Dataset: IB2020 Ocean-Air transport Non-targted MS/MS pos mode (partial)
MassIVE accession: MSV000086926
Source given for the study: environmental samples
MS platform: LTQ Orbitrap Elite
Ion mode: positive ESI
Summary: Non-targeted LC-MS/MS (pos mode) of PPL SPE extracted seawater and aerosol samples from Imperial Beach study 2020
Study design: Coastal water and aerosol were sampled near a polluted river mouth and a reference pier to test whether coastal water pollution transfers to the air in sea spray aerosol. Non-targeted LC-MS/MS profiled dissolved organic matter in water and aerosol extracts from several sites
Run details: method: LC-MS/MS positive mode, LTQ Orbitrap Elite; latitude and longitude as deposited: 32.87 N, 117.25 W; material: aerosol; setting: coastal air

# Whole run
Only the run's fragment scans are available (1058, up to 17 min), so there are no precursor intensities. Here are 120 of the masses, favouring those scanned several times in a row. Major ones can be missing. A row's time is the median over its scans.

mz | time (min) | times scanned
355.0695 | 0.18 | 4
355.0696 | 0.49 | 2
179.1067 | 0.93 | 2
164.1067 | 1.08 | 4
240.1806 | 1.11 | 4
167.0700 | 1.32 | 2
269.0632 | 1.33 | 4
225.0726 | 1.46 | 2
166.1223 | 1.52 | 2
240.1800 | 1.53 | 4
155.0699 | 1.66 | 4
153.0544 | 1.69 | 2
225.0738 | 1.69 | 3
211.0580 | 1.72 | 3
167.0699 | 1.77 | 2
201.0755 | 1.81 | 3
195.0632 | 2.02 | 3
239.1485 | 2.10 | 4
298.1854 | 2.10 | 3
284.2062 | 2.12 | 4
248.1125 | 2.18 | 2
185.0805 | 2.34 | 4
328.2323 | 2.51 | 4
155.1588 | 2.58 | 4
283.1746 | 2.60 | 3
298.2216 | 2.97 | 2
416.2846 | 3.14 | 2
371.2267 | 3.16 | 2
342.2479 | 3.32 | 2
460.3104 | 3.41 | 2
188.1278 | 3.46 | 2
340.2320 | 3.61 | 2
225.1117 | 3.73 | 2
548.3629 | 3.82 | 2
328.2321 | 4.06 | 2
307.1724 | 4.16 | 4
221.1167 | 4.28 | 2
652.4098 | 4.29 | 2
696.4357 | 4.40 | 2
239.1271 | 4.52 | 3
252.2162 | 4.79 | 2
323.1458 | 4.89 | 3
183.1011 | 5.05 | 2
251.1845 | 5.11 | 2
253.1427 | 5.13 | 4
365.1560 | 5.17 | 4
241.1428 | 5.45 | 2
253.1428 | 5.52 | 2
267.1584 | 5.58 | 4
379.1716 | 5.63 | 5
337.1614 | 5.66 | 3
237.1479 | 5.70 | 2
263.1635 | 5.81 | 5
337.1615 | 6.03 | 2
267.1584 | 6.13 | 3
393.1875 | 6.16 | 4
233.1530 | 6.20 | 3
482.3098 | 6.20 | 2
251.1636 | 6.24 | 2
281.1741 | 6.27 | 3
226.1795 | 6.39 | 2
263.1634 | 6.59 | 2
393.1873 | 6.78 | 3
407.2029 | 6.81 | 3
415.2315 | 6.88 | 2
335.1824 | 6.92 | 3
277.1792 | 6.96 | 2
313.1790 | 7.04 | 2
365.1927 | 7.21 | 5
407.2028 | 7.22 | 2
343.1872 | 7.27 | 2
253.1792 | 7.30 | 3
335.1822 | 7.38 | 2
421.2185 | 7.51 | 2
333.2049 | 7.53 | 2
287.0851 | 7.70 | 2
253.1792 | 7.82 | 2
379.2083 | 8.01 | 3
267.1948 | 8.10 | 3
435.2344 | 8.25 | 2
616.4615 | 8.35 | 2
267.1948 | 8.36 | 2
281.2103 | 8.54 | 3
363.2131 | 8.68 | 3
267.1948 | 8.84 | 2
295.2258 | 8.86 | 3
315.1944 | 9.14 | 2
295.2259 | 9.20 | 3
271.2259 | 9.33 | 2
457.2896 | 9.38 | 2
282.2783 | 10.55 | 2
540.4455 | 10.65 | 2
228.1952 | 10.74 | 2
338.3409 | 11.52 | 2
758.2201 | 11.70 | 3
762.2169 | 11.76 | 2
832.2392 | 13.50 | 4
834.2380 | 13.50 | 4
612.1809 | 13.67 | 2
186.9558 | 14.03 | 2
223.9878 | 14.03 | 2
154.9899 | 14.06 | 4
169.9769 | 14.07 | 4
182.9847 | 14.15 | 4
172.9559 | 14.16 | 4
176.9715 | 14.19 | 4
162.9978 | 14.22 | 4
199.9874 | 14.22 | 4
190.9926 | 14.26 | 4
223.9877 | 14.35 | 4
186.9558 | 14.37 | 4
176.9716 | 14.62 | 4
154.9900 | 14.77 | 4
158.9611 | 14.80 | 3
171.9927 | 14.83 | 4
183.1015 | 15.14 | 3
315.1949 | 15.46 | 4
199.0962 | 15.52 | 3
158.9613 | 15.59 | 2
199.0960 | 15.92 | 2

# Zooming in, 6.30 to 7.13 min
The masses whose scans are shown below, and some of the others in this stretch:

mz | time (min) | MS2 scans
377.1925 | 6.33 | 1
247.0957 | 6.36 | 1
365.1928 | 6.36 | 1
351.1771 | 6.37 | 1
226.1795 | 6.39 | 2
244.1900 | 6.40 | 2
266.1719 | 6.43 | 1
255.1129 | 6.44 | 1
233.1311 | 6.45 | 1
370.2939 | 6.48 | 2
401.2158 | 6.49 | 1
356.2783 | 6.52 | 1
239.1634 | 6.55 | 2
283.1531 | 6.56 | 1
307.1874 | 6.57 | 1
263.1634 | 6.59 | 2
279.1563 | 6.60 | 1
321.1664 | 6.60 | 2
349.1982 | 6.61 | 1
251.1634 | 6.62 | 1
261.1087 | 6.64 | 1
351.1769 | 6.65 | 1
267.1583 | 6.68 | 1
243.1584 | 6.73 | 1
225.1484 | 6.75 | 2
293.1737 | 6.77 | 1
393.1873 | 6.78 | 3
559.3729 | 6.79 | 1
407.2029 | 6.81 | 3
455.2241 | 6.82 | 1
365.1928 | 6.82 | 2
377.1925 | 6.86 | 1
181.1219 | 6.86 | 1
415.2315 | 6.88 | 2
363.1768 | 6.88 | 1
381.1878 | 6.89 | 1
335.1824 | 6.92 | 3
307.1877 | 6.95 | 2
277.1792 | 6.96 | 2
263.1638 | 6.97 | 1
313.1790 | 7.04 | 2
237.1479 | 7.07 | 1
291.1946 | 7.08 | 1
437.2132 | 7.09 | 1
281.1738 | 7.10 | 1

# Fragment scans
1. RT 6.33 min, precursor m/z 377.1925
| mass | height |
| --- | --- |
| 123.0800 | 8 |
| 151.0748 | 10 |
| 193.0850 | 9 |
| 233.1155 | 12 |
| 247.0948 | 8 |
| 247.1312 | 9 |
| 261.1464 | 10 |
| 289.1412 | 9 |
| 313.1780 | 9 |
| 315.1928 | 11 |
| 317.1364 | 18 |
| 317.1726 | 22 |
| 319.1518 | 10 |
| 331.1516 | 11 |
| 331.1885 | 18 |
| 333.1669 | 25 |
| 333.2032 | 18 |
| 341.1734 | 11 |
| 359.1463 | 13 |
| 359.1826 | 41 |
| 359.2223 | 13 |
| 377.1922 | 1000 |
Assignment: Neutral losses: H2O to 359.1826, CO2 to 333.2032, C2H6O to 331.1516. Small ions: 151.0748 C9H11O2+, 123.0800 C8H11O+. No confident formula. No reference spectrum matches.

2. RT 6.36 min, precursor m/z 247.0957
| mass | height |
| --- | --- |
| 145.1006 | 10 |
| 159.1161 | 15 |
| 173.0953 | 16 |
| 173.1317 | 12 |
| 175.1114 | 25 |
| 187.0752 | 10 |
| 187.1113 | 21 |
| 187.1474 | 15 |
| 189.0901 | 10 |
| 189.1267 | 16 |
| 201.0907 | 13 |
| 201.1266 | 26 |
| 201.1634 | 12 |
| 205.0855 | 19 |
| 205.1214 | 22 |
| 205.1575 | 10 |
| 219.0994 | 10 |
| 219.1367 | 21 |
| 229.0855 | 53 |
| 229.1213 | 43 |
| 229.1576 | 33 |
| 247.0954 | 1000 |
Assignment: C14H15O4+; most likely C14H14O4 as [M+H]+. No structure assigned.
Annotated peaks: 247.0954: C14H15O4+ (precursor) | 229.0855: C14H13O3+ (loss of H2O) | 205.0855: C12H13O3+ (loss of C2H2O) | 201.0907: C13H13O2+ (loss of CH2O2) | 189.0901: C12H13O2+ (loss of C2H2O2) | 187.0752: C12H11O2+ (loss of C2H4O2) | 175.1114: C12H15O+ (loss of C2O3) | 173.0953: C12H13O+ (loss of C2H2O3) | 159.1161: C12H15+ (loss of C2O4) | 145.1006: C11H13+

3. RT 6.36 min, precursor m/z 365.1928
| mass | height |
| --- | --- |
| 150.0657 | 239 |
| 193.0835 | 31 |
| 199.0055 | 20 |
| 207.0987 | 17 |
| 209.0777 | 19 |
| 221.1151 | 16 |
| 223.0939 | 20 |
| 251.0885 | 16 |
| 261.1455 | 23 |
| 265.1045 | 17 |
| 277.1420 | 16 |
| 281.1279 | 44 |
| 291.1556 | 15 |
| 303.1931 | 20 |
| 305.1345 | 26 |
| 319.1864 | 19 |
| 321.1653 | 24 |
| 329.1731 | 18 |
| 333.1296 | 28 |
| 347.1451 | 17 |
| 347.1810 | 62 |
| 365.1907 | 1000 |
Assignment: Tentative composition C18H30NaO6+. This scan alone may not settle the call.

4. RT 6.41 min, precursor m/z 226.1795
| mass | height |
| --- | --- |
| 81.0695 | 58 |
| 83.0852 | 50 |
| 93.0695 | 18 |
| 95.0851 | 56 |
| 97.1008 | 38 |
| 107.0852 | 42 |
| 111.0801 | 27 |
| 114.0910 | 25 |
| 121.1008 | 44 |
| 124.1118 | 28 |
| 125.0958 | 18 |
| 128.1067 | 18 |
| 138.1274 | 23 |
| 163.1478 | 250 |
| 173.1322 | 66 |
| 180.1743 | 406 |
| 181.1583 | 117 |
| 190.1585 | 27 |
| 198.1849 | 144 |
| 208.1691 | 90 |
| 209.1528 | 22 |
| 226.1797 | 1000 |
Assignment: The ion is C13H24NO2+.
Annotated peaks: 226.1797: C13H24NO2+ (precursor) | 209.1528: C13H21O2+ (loss of NH3) | 208.1691: C13H22NO+ (loss of H2O) | 198.1849: C12H24NO+ (loss of CO) | 190.1585: C13H20N+ (loss of 2 H2O) | 181.1583: C12H21O+ (loss of CH3NO) | 180.1743: C12H22N+ (loss of CH2O2) | 173.1322: C13H17+ (loss of 2 H2O + NH3) | 163.1478: C12H19+ (loss of CH5NO2) | 138.1274: C9H16N+ (loss of C4H8O2) | 128.1067: C7H14NO+ (loss of C6H10O) | 125.0958: C8H13O+ | 124.1118: C8H14N+ | 121.1008: C9H13+ | 114.0910: C6H12NO+ | 111.0801: C7H11O+ | 107.0852: C8H11+ | 97.1008: C7H13+ | 95.0851: C7H11+ | 93.0695: C7H9+ | 83.0852: C6H11+ | 81.0695: C6H9+

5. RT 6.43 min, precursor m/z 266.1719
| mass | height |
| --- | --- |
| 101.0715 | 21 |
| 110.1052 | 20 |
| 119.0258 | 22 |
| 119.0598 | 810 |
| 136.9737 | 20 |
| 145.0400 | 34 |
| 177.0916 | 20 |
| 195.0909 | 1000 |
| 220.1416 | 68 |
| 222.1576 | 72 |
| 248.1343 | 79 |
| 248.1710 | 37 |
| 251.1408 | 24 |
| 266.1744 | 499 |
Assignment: Tentative composition C13H25NNaO3+. This ion alone may not settle the call.

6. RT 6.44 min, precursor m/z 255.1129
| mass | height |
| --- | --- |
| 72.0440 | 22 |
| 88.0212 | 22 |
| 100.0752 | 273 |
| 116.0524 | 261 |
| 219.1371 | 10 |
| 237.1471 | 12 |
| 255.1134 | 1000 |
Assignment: Tentatively diethylcarbamothioyl N,N-diethylcarbamate, CCN(CC)C(=O)OC(=S)N(CC)CC (C10H20N2O2S, [M+Na]+).
Annotated peaks: 255.1134: C10H20N2NaO2S+ (precursor) | 116.0524: C5H10NS+ | 100.0752: C5H10NO+ | 88.0212: C3H6NS+ | 72.0440: C3H6NO+

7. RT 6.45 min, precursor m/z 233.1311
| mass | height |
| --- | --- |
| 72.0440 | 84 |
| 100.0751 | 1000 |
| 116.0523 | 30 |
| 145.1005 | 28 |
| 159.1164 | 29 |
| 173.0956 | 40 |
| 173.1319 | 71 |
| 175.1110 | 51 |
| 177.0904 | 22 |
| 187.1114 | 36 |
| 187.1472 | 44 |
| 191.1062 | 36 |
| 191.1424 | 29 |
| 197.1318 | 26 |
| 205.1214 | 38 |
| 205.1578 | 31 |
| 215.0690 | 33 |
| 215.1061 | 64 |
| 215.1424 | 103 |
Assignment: Appears at about the same time as scan 6, and together they fit one molecule, C10H20N2O2S, as [M+Na]+ there and [M+H]+ here. Going by this scan only: Small ions: 100.0751 C5H10NO+, 72.0440 C3H6NO+. Candidate ion formulas, none certain: C10H21N2O2S+, score 0.14. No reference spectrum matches.

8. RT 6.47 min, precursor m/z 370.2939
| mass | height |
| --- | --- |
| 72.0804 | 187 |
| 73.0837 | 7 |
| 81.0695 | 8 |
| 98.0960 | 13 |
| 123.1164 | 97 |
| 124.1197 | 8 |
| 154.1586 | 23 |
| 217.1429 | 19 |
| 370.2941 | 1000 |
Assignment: Level 3: C21H39NO4 | [M+H]+ | Methyl 1,2,2,6,6-pentamethyl-4-piperidinyl sebacate or isomer | COC(=O)CCCCCCCCC(=O)OC1CC(C)(C)N(C)C(C)(C)C1.
Annotated peaks: 370.2941: C21H40NO4+ (precursor) | 154.1586: C10H20N+ | 123.1164: C9H15+ | 98.0960: C6H12N+ | 81.0695: C6H9+ | 72.0804: C4H10N+

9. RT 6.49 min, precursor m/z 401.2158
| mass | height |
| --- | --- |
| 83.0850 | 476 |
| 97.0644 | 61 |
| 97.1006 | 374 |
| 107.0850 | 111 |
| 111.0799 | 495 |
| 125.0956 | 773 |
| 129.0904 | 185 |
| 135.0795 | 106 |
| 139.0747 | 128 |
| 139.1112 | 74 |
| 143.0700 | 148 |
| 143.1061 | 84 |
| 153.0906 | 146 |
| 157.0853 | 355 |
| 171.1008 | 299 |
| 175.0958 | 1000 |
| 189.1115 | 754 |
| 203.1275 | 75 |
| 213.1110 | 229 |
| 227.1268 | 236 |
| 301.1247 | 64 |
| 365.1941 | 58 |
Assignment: Tentative composition C20H33O8+.
Annotated peaks: 365.1941: C20H29O6+ (loss of 2 H2O) | 227.1268: C12H19O4+ | 213.1110: C11H17O4+ | 203.1275: C10H19O4+ | 189.1115: C9H17O4+ | 175.0958: C8H15O4+ | 171.1008: C9H15O3+ | 157.0853: C8H13O3+ | 153.0906: C9H13O2+ | 143.1061: C8H15O2+ | 143.0700: C7H11O3+ | 139.1112: C9H15O+ | 139.0747: C8H11O2+ | 135.0795: C9H11O+ | 129.0904: C7H13O2+ | 125.0956: C8H13O+ | 111.0799: C7H11O+ | 107.0850: C8H11+ | 97.1006: C7H13+ | 97.0644: C6H9O+ | 83.0850: C6H11+

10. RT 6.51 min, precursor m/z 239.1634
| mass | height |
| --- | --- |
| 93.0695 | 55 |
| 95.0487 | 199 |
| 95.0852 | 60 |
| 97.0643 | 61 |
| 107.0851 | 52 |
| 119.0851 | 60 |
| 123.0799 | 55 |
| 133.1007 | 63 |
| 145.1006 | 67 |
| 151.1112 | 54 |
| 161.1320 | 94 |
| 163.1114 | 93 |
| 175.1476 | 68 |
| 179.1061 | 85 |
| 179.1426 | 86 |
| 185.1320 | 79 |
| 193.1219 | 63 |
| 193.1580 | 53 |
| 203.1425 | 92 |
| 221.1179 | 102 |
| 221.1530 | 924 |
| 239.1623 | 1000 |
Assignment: C14H23O3+; most likely C14H22O3 as [M+H]+. No structure assigned.
Annotated peaks: 239.1623: C14H23O3+ (precursor) | 221.1530: C14H21O2+ (loss of H2O) | 203.1425: C14H19O+ (loss of 2 H2O) | 193.1580: C13H21O+ (loss of CH2O2) | 193.1219: C12H17O2+ (loss of C2H6O) | 185.1320: C14H17+ (loss of 3 H2O) | 179.1426: C12H19O+ (loss of C2H4O2) | 179.1061: C11H15O2+ (loss of C3H8O) | 175.1476: C13H19+ (loss of CH2O2 + H2O) | 163.1114: C11H15O+ (loss of C3H8O2) | 161.1320: C12H17+ (loss of C2H6O3) | 151.1112: C10H15O+ (loss of C4H8O2) | 145.1006: C11H13+ | 133.1007: C10H13+ | 123.0799: C8H11O+ | 119.0851: C9H11+ | 107.0851: C8H11+ | 97.0643: C6H9O+ | 95.0852: C7H11+ | 95.0487: C6H7O+ | 93.0695: C7H9+

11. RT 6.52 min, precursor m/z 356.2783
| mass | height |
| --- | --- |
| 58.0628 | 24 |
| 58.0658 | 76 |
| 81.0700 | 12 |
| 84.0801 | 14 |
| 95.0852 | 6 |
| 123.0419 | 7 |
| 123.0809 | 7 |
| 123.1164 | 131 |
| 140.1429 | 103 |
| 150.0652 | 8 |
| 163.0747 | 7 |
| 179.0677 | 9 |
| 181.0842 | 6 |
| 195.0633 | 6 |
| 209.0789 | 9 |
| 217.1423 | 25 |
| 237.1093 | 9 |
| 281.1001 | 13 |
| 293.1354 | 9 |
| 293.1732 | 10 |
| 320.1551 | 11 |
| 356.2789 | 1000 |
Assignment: C20H38NO4+; most likely C20H37NO4 as [M+H]+. No structure assigned. Class: Fatty Acyls. This scan alone may not settle the call.
Candidates for C20H37NO4 [M+H]+, with the chance of each: COC(=O)CCCCCCCCC(=O)OC1CC(C)(C)NC(C)(C)C1 (in silico), p=0.16 | not listed, p=0.84
Annotated peaks: 356.2789: C20H38NO4+ (precursor) | 217.1423: C11H21O4+ | 163.0747: C10H11O2+ | 140.1429: C9H18N+ | 123.1164: C9H15+ | 123.0809: C8H11O+ | 95.0852: C7H11+ | 84.0801: C5H10N+ | 81.0700: C6H9+ | 58.0658: C3H8N+

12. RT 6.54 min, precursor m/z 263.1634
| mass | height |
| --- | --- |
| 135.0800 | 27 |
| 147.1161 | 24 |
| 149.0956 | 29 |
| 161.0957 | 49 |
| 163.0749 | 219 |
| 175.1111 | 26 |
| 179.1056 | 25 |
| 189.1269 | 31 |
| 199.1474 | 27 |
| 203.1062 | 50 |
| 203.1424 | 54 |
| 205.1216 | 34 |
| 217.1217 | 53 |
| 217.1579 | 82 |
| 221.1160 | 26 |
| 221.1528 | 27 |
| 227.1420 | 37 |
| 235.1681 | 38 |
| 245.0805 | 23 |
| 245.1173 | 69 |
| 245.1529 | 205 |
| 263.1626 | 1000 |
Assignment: The ion is C16H23O3+.
Annotated peaks: 263.1626: C16H23O3+ (precursor) | 245.1529: C16H21O2+ (loss of H2O) | 235.1681: C15H23O2+ (loss of CO) | 227.1420: C16H19O+ (loss of 2 H2O) | 221.1528: C14H21O2+ (loss of C2H2O) | 221.1160: C13H17O3+ (loss of C3H6) | 217.1579: C15H21O+ (loss of CH2O2) | 217.1217: C14H17O2+ (loss of C2H6O) | 205.1216: C13H17O2+ (loss of C3H6O) | 203.1424: C14H19O+ (loss of C2H4O2) | 203.1062: C13H15O2+ (loss of C3H8O) | 199.1474: C15H19+ (loss of CH2O2 + H2O) | 189.1269: C13H17O+ (loss of C3H6O2) | 179.1056: C11H15O2+ (loss of C5H8O) | 175.1111: C12H15O+ (loss of C4H8O2) | 163.0749: C10H11O2+ | 161.0957: C11H13O+ | 149.0956: C10H13O+ | 147.1161: C11H15+ | 135.0800: C9H11O+

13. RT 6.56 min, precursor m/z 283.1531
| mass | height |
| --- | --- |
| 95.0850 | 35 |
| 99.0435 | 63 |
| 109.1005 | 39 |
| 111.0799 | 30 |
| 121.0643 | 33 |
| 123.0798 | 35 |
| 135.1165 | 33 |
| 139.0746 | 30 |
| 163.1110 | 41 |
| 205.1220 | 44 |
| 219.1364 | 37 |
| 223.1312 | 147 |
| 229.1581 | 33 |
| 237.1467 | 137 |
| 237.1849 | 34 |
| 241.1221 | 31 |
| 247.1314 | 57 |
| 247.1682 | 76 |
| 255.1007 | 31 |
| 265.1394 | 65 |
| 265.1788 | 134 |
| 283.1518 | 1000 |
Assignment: C15H23O5+; most likely C15H22O5 as [M+H]+. No structure assigned.
Candidates for C15H22O5 [M+H]+, with the chance of each: artemisinin, CC1CCC2C(C)C(=O)OC3OC4(C)CCC1C32OO4, p=0.21 | not listed, p=0.79
Annotated peaks: 283.1518: C15H23O5+ (precursor) | 247.1314: C15H19O3+ (loss of 2 H2O) | 237.1467: C14H21O3+ (loss of CH2O2) | 223.1312: C13H19O3+ (loss of C2H4O2) | 219.1364: C14H19O2+ (loss of CH2O2 + H2O) | 205.1220: C13H17O2+ (loss of C2H6O3) | 163.1110: C11H15O+ | 139.0746: C8H11O2+ | 135.1165: C10H15+ | 123.0798: C8H11O+ | 121.0643: C8H9O+ | 111.0799: C7H11O+ | 109.1005: C8H13+ | 99.0435: C5H7O2+ | 95.0850: C7H11+

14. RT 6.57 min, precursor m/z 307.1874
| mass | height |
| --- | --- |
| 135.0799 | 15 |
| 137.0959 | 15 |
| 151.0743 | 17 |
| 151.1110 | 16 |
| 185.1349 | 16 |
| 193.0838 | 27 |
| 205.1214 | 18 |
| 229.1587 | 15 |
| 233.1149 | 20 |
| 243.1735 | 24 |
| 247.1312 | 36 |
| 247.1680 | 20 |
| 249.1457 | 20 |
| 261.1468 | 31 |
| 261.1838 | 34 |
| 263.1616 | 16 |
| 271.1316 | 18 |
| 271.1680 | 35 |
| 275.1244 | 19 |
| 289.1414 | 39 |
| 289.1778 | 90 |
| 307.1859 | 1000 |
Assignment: Tentative composition C16H28NaO4+. This ion alone may not settle the call.

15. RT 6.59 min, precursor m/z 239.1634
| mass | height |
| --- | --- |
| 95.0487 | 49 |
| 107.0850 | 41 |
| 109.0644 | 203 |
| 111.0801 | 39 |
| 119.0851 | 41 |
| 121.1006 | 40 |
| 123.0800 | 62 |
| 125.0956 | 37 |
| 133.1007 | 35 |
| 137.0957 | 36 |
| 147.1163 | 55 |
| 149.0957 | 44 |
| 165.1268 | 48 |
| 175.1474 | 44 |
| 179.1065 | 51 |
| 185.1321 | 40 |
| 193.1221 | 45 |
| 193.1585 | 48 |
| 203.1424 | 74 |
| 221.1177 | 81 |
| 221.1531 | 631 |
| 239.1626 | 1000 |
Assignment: C14H23O3+; most likely C14H22O3 as [M+H]+. No structure assigned.
Annotated peaks: 239.1626: C14H23O3+ (precursor) | 221.1531: C14H21O2+ (loss of H2O) | 203.1424: C14H19O+ (loss of 2 H2O) | 193.1585: C13H21O+ (loss of CH2O2) | 193.1221: C12H17O2+ (loss of C2H6O) | 185.1321: C14H17+ (loss of 3 H2O) | 179.1065: C11H15O2+ (loss of C3H8O) | 175.1474: C13H19+ (loss of CH2O2 + H2O) | 165.1268: C11H17O+ (loss of C3H6O2) | 149.0957: C10H13O+ (loss of C4H10O2) | 147.1163: C11H15+ (loss of C3H8O3) | 137.0957: C9H13O+ | 133.1007: C10H13+ | 125.0956: C8H13O+ | 123.0800: C8H11O+ | 121.1006: C9H13+ | 119.0851: C9H11+ | 111.0801: C7H11O+ | 109.0644: C7H9O+ | 107.0850: C8H11+ | 95.0487: C6H7O+

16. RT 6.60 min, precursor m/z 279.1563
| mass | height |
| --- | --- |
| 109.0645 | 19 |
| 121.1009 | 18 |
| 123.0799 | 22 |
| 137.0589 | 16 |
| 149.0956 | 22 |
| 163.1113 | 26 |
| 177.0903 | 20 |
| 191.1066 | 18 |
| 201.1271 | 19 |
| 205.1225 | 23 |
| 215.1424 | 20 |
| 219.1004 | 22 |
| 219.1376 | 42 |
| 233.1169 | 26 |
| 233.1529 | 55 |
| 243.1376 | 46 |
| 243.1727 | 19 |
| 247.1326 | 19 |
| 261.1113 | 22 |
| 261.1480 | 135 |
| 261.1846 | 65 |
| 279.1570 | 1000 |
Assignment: Small ions: 123.0799 C8H11O+, 121.1009 C9H13+, 109.0645 C7H9O+. No confident formula. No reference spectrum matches.

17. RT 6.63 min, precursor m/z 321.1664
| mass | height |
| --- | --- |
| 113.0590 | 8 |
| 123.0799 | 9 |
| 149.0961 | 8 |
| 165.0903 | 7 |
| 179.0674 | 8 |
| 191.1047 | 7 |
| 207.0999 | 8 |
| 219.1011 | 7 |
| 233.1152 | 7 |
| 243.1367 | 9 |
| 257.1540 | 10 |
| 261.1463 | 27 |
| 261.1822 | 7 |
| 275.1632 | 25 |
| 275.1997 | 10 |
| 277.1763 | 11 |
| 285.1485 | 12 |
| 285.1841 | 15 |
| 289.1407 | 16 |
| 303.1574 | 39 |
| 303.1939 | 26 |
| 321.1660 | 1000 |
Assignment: C16H26NaO5+; most likely C16H26O5 as [M+Na]+. No structure assigned.

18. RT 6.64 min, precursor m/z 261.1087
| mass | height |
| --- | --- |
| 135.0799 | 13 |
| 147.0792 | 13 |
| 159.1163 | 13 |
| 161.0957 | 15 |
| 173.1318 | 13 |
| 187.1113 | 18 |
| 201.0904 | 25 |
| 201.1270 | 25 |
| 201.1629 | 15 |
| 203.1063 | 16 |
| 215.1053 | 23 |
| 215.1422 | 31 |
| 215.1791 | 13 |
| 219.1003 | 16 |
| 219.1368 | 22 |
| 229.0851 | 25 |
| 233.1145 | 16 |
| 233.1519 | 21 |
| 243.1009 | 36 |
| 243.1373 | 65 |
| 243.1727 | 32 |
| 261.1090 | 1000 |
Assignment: Tentative composition C13H18NaO4+. This scan alone may not settle the call.

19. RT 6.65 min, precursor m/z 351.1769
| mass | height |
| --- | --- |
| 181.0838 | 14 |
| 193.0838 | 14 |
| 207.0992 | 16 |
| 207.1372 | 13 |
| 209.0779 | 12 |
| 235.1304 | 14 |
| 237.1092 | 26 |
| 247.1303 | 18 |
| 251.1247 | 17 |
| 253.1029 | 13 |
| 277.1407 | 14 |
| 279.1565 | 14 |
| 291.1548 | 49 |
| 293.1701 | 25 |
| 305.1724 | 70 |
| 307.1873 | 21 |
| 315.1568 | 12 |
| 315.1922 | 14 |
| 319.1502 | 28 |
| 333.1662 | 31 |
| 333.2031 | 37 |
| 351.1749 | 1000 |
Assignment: C17H28NaO6+; most likely C17H28O6 as [M+Na]+. No structure assigned. This scan alone may not settle the call.
Annotated peaks: 351.1749: C17H28NaO6+ (precursor) | 333.1662: C17H26NaO5+ (loss of H2O) | 319.1502: C16H24NaO5+ (loss of CH4O) | 307.1873: C16H28NaO4+ (loss of CO2) | 291.1548: C15H24NaO4+ (loss of C2H4O2) | 279.1565: C14H24NaO4+ (loss of C3H4O2) | 277.1407: C14H22NaO4+ (loss of C3H6O2) | 253.1029: C11H18NaO5+ (loss of C6H10O) | 251.1247: C12H20NaO4+ | 247.1303: C13H20NaO3+ | 237.1092: C11H18NaO4+ | 235.1304: C12H20NaO3+ | 209.0779: C9H14NaO4+ | 207.1372: C13H19O2+ | 207.0992: C10H16NaO3+ | 193.0838: C9H14NaO3+ | 181.0838: C8H14NaO3+

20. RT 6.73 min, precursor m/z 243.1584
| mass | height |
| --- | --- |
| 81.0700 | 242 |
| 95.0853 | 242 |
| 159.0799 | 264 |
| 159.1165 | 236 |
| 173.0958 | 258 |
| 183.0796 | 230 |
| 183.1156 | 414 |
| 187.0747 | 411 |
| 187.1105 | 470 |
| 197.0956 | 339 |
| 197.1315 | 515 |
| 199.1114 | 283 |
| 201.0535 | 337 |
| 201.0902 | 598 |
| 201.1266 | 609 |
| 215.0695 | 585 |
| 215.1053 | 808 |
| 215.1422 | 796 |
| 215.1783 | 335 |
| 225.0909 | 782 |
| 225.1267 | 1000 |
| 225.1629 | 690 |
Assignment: Tentative composition C13H23O4+. This ion alone may not settle the call.

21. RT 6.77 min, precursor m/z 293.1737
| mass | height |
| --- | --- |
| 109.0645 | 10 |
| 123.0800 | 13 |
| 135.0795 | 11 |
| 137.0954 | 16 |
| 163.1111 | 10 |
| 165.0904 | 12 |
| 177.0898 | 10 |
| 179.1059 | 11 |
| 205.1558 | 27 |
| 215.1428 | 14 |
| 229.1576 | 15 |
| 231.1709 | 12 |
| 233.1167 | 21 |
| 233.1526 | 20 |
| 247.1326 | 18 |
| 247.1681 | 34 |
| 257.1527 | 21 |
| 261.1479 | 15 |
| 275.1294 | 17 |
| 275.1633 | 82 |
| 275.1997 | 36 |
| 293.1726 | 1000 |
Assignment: Tentative composition C17H25O4+. This ion alone may not settle the call.
Annotated peaks: 293.1726: C17H25O4+ (precursor) | 275.1633: C17H23O3+ (loss of H2O) | 261.1479: C16H21O3+ (loss of CH4O) | 257.1527: C17H21O2+ (loss of 2 H2O) | 247.1681: C16H23O2+ (loss of CH2O2) | 247.1326: C15H19O3+ (loss of C2H6O) | 233.1526: C15H21O2+ (loss of C2H4O2) | 233.1167: C14H17O3+ (loss of C3H8O) | 229.1576: C16H21O+ (loss of CH2O2 + H2O) | 215.1428: C15H19O+ (loss of C2H6O3) | 179.1059: C11H15O2+ | 177.0898: C11H13O2+ | 165.0904: C10H13O2+ | 163.1111: C11H15O+ | 137.0954: C9H13O+ | 135.0795: C9H11O+ | 123.0800: C8H11O+ | 109.0645: C7H9O+

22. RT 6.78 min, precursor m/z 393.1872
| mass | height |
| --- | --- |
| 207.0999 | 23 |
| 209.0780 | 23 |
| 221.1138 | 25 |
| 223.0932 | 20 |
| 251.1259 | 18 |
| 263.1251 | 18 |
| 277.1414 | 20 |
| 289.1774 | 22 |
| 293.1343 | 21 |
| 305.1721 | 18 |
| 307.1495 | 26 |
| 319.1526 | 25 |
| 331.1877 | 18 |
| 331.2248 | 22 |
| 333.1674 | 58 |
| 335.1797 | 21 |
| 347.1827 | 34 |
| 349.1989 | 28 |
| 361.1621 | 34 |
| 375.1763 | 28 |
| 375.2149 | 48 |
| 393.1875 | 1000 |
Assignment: Tentative composition C19H30NaO7+.

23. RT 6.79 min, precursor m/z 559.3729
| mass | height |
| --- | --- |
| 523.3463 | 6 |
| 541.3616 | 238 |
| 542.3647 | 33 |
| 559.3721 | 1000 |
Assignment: Tentative composition C32H51N2O6+.
Candidates for C32H50N2O6 [M+H]+, with the chance of each: CC1CC(C)CC(C)C(O)C(C#N)=CC=CCC(C2CCCC2C(=O)N2CCOCC2)OC(=O)CC(O)C(C)C1, p=0.12 | CC1(C)CC(C(CC(=O)O)NC(=O)CON=C2C=C3CCC4C(CCC5(C)C4CCC5(C)O)C3(C)CC2)CCO1, p=0.04 | not listed, p=0.84
Annotated peaks: 559.3721: C32H51N2O6+ (precursor) | 541.3616: C32H49N2O5+ (loss of H2O)

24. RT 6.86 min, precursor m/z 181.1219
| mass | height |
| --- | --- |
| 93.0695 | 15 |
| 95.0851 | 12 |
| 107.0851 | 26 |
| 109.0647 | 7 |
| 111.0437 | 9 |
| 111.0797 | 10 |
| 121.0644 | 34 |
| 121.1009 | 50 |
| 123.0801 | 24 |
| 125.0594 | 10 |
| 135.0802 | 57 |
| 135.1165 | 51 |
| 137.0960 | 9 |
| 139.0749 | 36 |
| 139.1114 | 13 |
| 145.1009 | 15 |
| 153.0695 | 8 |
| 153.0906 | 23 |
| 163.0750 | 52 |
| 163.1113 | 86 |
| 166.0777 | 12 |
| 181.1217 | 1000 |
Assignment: The ion is C11H17O2+.
Annotated peaks: 181.1217: C11H17O2+ (precursor) | 163.1113: C11H15O+ (loss of H2O) | 153.0906: C9H13O2+ (loss of C2H4) | 145.1009: C11H13+ (loss of 2 H2O) | 139.1114: C9H15O+ (loss of C2H2O) | 139.0749: C8H11O2+ (loss of C3H6) | 137.0960: C9H13O+ (loss of C2H4O) | 135.1165: C10H15+ (loss of CH2O2) | 135.0802: C9H11O+ (loss of C2H6O) | 125.0594: C7H9O2+ (loss of C4H8) | 123.0801: C8H11O+ (loss of C3H6O) | 121.1009: C9H13+ (loss of C2H4O2) | 121.0644: C8H9O+ (loss of C3H8O) | 111.0797: C7H11O+ (loss of C4H6O) | 111.0437: C6H7O2+ (loss of C5H10) | 109.0647: C7H9O+ (loss of C4H8O) | 107.0851: C8H11+ (loss of C3H6O2) | 95.0851: C7H11+ (loss of C4H6O2) | 93.0695: C7H9+ (loss of C4H8O2)

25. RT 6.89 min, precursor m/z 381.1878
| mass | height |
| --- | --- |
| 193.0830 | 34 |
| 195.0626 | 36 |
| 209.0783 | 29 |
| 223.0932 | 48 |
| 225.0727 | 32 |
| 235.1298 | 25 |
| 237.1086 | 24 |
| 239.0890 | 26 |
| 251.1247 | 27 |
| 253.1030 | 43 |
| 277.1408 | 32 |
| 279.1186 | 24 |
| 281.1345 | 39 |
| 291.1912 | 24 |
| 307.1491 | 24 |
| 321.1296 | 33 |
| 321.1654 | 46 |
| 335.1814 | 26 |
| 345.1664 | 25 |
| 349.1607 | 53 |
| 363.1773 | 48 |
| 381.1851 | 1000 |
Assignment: Tentative composition C18H30NaO7+.
Annotated peaks: 381.1851: C18H30NaO7+ (precursor) | 363.1773: C18H28NaO6+ (loss of H2O) | 349.1607: C17H26NaO6+ (loss of CH4O) | 335.1814: C17H28NaO5+ (loss of CH2O2) | 321.1654: C16H26NaO5+ (loss of C2H4O2) | 321.1296: C15H22NaO6+ (loss of C3H8O) | 291.1912: C16H28NaO3+ (loss of C2H2O4) | 281.1345: C13H22NaO5+ | 279.1186: C13H20NaO5+ | 277.1408: C14H22NaO4+ | 253.1030: C11H18NaO5+ | 251.1247: C12H20NaO4+ | 239.0890: C10H16NaO5+ | 237.1086: C11H18NaO4+ | 235.1298: C12H20NaO3+ | 225.0727: C9H14NaO5+ | 223.0932: C10H16NaO4+ | 209.0783: C9H14NaO4+ | 195.0626: C8H12NaO4+ | 193.0830: C9H14NaO3+

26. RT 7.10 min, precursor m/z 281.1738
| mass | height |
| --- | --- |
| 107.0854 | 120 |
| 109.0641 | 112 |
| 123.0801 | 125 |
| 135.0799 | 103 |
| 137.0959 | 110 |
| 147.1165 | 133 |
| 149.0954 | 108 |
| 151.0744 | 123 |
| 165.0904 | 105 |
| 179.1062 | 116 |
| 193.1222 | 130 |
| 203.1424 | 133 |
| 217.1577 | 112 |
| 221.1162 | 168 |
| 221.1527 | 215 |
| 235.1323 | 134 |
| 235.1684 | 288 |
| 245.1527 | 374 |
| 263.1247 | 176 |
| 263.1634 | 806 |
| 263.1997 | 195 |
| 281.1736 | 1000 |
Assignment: The ion is C16H25O4+.
Annotated peaks: 281.1736: C16H25O4+ (precursor) | 263.1634: C16H23O3+ (loss of H2O) | 245.1527: C16H21O2+ (loss of 2 H2O) | 235.1684: C15H23O2+ (loss of CH2O2) | 235.1323: C14H19O3+ (loss of C2H6O) | 221.1527: C14H21O2+ (loss of C2H4O2) | 221.1162: C13H17O3+ (loss of C3H8O) | 217.1577: C15H21O+ (loss of CH2O2 + H2O) | 203.1424: C14H19O+ (loss of C2H6O3) | 193.1222: C12H17O2+ (loss of C4H8O2) | 179.1062: C11H15O2+ | 165.0904: C10H13O2+ | 151.0744: C9H11O2+ | 149.0954: C10H13O+ | 147.1165: C11H15+ | 137.0959: C9H13O+ | 135.0799: C9H11O+ | 123.0801: C8H11O+ | 109.0641: C7H9O+ | 107.0854: C8H11+

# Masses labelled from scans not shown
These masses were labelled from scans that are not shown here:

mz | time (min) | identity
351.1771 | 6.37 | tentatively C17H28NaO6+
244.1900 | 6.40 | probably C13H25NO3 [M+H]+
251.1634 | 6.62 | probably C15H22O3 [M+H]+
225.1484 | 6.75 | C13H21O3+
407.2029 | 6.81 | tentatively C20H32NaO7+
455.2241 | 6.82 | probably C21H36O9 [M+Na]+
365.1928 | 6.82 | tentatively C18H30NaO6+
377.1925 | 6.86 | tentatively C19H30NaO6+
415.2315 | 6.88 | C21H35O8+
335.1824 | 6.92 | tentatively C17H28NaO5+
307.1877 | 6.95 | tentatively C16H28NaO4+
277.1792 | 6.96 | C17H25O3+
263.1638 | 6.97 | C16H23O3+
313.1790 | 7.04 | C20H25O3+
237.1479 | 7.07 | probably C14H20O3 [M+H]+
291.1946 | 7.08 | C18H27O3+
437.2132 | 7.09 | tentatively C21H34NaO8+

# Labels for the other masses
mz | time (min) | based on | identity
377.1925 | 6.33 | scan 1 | not assigned
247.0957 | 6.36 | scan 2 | probably C14H14O4 [M+H]+
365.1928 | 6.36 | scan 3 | tentatively C18H30NaO6+
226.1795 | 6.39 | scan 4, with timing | probably [M+H-H2O]+ of the molecule that gives 244.1900 (C13H25NO3)
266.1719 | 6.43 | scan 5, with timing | probably [M+Na]+ of the molecule that gives 244.1900 (C13H25NO3)
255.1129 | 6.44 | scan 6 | tentatively diethylcarbamothioyl N,N-diethylcarbamate, C10H20N2O2S [M+Na]+
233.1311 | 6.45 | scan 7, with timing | probably [M+H]+ of the molecule that gives 255.1129 (tentatively diethylcarbamothioyl N,N-diethylcarbamate)
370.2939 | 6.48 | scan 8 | tentatively Methyl 1,2,2,6,6-pentamethyl-4-piperidinyl sebacate or an isomer, C21H39NO4 [M+H]+, usually a lab contaminant
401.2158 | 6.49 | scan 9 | tentatively C20H33O8+
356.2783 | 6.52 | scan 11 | probably C20H37NO4 [M+H]+
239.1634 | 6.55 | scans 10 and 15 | probably C14H22O3 [M+H]+
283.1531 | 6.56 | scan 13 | probably C15H22O5 [M+H]+
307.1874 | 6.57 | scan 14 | tentatively C16H28NaO4+
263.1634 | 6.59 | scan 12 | C16H23O3+
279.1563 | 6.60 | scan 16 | not assigned
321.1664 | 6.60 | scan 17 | probably C16H26O5 [M+Na]+
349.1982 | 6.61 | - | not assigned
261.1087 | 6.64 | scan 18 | tentatively C13H18NaO4+
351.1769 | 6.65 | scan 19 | probably C17H28O6 [M+Na]+
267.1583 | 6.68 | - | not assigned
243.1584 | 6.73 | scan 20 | tentatively C13H23O4+
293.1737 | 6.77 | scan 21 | tentatively C17H25O4+
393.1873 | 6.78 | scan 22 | tentatively C19H30NaO7+
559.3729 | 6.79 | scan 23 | tentatively C32H51N2O6+
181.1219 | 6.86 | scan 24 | C11H17O2+
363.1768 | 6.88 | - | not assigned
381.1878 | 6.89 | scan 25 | tentatively C18H30NaO7+
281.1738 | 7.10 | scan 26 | C16H25O4+

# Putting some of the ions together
- At 6.40 min, 3 masses probably come from one molecule, C13H25NO3: 244.1900 [M+H]+, 266.1719 [M+Na]+ and 226.1795 [M+H-H2O]+.
- At 6.44 min, 2 masses probably come from one molecule, tentatively diethylcarbamothioyl N,N-diethylcarbamate (C10H20N2O2S): 255.1129 [M+Na]+ and 233.1311 [M+H]+.